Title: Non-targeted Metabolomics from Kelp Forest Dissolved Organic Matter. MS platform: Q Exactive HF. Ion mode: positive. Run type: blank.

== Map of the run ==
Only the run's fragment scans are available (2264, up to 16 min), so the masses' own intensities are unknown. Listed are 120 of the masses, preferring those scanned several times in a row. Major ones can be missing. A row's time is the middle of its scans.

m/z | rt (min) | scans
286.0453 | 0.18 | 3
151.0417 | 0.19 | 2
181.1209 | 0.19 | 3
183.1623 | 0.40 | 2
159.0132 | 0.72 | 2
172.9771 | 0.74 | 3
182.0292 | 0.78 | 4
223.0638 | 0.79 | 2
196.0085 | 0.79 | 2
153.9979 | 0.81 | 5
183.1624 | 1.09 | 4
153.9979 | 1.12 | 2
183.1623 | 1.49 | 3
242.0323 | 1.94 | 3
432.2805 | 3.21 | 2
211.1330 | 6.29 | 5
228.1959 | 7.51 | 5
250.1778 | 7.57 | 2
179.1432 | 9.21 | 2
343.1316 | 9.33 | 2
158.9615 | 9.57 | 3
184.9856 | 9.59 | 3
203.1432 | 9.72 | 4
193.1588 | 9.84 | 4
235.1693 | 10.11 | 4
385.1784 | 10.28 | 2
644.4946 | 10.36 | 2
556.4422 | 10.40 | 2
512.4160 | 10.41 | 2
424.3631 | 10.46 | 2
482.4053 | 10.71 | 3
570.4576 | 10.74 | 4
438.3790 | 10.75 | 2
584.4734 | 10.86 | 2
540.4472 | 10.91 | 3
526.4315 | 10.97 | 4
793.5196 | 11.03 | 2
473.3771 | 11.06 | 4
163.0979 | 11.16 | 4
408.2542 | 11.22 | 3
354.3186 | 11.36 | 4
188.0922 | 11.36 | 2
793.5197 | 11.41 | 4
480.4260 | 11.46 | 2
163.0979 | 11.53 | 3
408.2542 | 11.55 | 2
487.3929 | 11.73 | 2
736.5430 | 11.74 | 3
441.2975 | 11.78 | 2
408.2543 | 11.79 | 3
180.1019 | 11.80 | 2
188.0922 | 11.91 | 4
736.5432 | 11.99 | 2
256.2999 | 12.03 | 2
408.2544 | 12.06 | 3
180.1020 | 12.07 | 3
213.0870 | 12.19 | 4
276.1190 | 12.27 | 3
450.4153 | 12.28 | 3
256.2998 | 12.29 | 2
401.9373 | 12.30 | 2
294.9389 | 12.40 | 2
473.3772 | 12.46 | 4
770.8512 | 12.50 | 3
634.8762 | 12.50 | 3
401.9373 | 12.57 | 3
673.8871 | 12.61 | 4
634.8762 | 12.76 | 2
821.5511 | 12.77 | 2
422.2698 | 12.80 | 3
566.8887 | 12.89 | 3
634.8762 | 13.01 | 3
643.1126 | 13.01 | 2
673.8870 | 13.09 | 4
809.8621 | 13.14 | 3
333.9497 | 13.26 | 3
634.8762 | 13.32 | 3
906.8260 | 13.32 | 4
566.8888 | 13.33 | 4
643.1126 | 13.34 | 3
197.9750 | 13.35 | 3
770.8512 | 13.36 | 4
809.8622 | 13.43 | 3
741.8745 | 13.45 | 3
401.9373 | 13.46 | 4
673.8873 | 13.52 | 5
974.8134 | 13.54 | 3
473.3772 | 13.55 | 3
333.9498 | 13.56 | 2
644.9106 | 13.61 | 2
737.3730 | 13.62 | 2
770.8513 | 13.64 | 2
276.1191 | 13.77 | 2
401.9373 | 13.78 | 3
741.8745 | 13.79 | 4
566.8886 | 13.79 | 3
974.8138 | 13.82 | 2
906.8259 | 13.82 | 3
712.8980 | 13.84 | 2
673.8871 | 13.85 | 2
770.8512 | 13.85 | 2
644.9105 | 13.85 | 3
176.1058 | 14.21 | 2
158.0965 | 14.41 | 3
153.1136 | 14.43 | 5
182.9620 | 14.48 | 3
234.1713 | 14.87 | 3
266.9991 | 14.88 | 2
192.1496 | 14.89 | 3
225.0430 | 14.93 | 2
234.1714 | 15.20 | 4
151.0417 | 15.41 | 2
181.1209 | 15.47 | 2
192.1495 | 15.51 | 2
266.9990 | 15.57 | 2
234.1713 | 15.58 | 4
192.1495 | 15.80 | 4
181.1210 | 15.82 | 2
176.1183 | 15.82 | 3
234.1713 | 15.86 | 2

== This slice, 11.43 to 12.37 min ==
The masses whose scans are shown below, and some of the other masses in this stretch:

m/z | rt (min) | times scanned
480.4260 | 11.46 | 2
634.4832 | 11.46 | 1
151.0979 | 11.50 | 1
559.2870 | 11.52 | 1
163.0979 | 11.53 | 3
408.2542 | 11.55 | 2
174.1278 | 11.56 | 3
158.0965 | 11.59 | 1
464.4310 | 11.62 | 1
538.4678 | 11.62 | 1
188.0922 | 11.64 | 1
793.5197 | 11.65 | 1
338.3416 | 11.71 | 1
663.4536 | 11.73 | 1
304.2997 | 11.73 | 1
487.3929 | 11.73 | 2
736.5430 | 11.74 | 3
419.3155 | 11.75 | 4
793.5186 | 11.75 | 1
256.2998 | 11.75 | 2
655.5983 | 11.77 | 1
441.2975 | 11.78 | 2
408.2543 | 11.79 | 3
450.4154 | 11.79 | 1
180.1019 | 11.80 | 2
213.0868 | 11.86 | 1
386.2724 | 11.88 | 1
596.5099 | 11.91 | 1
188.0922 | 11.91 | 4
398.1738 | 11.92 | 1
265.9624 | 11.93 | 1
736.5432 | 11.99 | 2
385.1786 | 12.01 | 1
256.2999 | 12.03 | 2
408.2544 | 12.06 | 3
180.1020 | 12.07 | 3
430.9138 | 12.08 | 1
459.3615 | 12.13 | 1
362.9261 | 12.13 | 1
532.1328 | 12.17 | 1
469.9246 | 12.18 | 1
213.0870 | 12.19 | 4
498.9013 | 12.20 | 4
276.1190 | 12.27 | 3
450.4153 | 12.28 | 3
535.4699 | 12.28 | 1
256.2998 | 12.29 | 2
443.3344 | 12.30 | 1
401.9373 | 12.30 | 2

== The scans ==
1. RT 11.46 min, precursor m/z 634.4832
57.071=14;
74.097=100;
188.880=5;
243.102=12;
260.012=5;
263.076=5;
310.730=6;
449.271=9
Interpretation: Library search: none. Ranked ion formulas (unconfirmed): C41H64NO4+, score 0.72. Under C41H64NO4+: assigned ions: 449.271 C29H37O4+, 243.102 C15H15O3+, 74.097 C4H12N+, 57.071 C4H9+.

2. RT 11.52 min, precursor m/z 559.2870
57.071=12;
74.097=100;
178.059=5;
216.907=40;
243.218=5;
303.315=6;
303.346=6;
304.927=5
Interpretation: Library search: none. No formula scored well.

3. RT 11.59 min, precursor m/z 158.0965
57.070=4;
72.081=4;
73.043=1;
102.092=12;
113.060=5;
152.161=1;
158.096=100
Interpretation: Ion formula probably C11H12N+. Possibly formed in the source.

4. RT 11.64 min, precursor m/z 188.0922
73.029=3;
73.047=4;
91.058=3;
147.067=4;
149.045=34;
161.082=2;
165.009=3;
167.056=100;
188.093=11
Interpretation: Reads as siloxane background ion. Estimated probability 0.95.

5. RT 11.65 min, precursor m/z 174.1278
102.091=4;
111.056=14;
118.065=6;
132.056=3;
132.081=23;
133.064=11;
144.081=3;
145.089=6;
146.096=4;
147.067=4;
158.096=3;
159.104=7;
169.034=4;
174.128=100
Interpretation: Composition C12H16N+; not identified further. This scan alone may not settle the call. Estimated probability 0.98.
Structure candidates for C12H15N [M+H]+, most likely first: 2,2,4-Trimethyl-1,2-dihydroquinoline, CC1=CC(C)(C)Nc2ccccc21 (0.32) | not listed (0.68)
Assigned peaks: 118.065 = C8H8N+ loss of C4H8 | 132.081 = C9H10N+ loss of C3H6 | 144.081 = C10H10N+ loss of C2H6 | 145.089 = C10H11N+• | 146.096 = C10H12N+ loss of C2H4 | 158.096 = C11H12N+ loss of CH4 | 159.104 = C11H13N+• | 174.128 = C12H16N+ (precursor)

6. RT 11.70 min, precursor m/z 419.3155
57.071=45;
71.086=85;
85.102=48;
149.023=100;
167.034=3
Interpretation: Ion C26H43O4+, likely [M+H]+ of C26H42O4; structure open. Estimated probability 0.99.
Assigned peaks: 57.071 = C4H9+ | 71.086 = C5H11+ | 85.102 = C6H13+ | 149.023 = C8H5O3+

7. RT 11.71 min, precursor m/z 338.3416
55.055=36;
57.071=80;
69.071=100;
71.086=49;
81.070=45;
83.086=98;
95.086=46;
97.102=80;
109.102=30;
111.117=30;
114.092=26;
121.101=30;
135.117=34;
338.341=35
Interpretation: Ion C22H44NO+, likely [M+H]+ of C22H43NO; structure open. Estimated probability 0.93. Likely class: Fatty Acyls.
Assigned peaks: 55.055 = C4H7+ | 57.071 = C4H9+ | 69.071 = C5H9+ | 71.086 = C5H11+ | 81.070 = C6H9+ | 83.086 = C6H11+ | 95.086 = C7H11+ | 97.102 = C7H13+ | 109.102 = C8H13+ | 111.117 = C8H15+ | 114.092 = C6H12NO+ | 121.101 = C9H13+ | 135.117 = C10H15+ | 338.341 = C22H44NO+ (precursor)

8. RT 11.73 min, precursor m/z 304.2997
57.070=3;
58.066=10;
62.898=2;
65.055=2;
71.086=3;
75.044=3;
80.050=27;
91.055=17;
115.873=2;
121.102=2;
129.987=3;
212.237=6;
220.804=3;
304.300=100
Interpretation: [M]+ of C21H38N; a weak lead is Benzododecinium, CCCCCCCCCCCC[N+](C)(C)Cc1ccccc1 or something close to it. Estimated probability 0.69.
Assigned peaks: 57.070 = C4H9+ | 58.066 = C3H8N+ | 71.086 = C5H11+ | 80.050 = C5H6N+ | 91.055 = C7H7+ | 121.102 = C9H13+ | 304.300 = C21H38N+ (precursor)

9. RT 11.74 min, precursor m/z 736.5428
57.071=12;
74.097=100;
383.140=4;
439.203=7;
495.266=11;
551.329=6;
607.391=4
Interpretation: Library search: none. Ranked ion formulas (unconfirmed): C46H75NO4P+, score 0.14.

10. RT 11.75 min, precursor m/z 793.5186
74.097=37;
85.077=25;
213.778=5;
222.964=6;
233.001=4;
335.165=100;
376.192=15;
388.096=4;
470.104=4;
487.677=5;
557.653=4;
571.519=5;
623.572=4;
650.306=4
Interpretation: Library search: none. No formula scored well.

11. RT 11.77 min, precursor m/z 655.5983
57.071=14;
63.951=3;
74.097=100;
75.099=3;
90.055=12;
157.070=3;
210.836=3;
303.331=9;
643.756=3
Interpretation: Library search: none. Ranked ion formulas (unconfirmed): C39H79N2O5+, score 0.37.

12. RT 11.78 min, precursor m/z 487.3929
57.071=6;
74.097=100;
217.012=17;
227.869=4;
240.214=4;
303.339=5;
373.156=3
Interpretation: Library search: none. Ranked ion formulas (unconfirmed): C27H55N2O3S+, score 0.16.

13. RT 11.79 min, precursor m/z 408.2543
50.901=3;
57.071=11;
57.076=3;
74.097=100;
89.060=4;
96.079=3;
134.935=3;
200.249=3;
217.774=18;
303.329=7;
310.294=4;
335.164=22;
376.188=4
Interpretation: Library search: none. Ranked ion formulas (unconfirmed): C26H34NO3+, score 0.24.

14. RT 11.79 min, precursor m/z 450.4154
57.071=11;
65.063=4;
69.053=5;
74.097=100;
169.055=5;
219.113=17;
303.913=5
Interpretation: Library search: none. No formula scored well.

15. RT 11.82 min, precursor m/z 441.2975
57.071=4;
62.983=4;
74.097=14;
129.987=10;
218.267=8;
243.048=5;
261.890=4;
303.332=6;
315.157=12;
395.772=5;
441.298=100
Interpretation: Ion formula probably C26H42NaO4+.

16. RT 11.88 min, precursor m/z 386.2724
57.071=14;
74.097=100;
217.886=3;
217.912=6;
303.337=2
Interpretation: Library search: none. Ranked ion formulas (unconfirmed): C21H40NO3S+, score 0.61. The first would be C21H39NO3S as [M+H]+. Under C21H40NO3S+: fragments: 74.097 C4H12N+, 57.071 C4H9+.

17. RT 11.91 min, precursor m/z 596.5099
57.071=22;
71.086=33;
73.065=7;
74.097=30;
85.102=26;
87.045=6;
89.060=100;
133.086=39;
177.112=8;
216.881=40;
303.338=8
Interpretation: Ion formula probably C32H70NO8+. Estimated probability 0.86. Likely class: Organooxygen compounds.
Assigned peaks: 57.071 = C4H9+ | 71.086 = C5H11+ | 73.065 = C4H9O+ | 85.102 = C6H13+ | 87.045 = C4H7O2+

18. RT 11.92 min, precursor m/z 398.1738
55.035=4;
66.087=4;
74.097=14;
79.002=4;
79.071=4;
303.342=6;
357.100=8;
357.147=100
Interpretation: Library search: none. Ranked ion formulas (unconfirmed): C24H25NNaO3+, score 0.29.

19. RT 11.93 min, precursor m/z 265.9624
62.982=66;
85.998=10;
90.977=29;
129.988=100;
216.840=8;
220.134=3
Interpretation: Reads as inorganic or metal-containing ion. Estimated probability 0.80.

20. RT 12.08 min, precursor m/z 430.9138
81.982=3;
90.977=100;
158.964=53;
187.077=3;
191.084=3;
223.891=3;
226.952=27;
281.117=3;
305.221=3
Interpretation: Reads as salt cluster ion. Estimated probability 0.84.

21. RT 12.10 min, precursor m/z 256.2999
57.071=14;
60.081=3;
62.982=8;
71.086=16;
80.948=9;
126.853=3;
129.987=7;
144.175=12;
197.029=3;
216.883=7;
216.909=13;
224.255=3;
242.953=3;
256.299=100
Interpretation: Composition C17H38N+; not identified further. This scan alone may not settle the call.

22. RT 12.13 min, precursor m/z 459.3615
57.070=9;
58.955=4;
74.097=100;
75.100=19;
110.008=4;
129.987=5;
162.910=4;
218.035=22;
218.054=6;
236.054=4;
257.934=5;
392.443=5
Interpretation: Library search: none. Ranked ion formulas (unconfirmed): C25H51N2O3S+, score 0.12.

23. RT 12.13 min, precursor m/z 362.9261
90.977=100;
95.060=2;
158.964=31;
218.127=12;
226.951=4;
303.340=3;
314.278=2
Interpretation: Reads as salt cluster ion. Estimated probability 0.94.

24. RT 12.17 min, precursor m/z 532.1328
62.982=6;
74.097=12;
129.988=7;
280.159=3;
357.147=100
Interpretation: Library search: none. Ranked ion formulas (unconfirmed): C18H30NO15S+, score 0.09.

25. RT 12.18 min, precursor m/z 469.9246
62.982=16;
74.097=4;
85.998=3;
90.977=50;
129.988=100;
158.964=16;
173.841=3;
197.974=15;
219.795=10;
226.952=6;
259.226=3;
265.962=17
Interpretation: Reads as inorganic or metal-containing ion. Estimated probability 0.80.

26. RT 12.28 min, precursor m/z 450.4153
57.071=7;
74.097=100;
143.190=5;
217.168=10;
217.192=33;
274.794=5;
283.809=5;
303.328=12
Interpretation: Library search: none. No formula scored well.

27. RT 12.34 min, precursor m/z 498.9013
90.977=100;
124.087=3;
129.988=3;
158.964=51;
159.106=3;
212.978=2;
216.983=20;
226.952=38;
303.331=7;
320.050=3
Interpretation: Reads as salt cluster ion. Estimated probability 0.96.

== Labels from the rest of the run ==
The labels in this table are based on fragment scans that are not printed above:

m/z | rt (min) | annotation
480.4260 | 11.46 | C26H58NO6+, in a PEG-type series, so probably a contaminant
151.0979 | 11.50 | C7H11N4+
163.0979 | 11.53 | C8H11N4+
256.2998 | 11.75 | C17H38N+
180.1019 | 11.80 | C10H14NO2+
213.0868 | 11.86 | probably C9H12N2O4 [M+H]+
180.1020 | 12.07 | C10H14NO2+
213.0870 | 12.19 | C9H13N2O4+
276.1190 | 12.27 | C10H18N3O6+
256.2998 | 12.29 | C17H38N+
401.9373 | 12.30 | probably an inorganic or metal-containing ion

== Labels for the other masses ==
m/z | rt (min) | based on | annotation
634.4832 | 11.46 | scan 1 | no label
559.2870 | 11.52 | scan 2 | no label
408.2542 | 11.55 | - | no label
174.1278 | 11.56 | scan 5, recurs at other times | probably C12H16N+ (perhaps background, or a peak's tail)
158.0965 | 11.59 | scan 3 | tentatively C11H12N+
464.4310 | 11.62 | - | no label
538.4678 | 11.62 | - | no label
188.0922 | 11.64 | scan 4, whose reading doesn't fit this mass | no label
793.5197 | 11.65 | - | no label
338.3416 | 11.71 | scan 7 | probably C22H43NO [M+H]+
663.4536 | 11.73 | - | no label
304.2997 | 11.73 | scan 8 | tentatively Benzododecinium or an isomer, C21H38N [M]+, usually a lab contaminant
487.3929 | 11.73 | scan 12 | no label
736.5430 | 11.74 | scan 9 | no label
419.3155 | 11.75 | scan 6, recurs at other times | probably C26H42O4 [M+H]+ (perhaps background, or a peak's tail)
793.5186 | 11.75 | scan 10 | no label
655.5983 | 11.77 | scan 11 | no label
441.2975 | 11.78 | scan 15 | tentatively C26H42NaO4+
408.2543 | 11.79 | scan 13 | no label
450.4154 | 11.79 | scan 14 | no label
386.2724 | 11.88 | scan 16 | no label
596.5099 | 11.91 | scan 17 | tentatively C32H70NO8+
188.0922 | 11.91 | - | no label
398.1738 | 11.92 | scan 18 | no label
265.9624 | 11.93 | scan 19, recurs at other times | probably an inorganic or metal-containing ion (perhaps background, or a peak's tail)
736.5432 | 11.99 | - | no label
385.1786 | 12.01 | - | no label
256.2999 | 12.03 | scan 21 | probably C17H38N+
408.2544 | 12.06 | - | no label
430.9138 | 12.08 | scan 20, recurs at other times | probably a salt cluster ion (perhaps background, or a peak's tail)
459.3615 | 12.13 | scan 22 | no label
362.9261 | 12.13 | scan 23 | probably a salt cluster ion
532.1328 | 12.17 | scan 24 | no label
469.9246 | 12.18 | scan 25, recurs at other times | probably an inorganic or metal-containing ion (perhaps background, or a peak's tail)
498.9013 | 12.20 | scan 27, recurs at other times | probably a salt cluster ion (perhaps background, or a peak's tail)
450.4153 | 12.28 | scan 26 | no label
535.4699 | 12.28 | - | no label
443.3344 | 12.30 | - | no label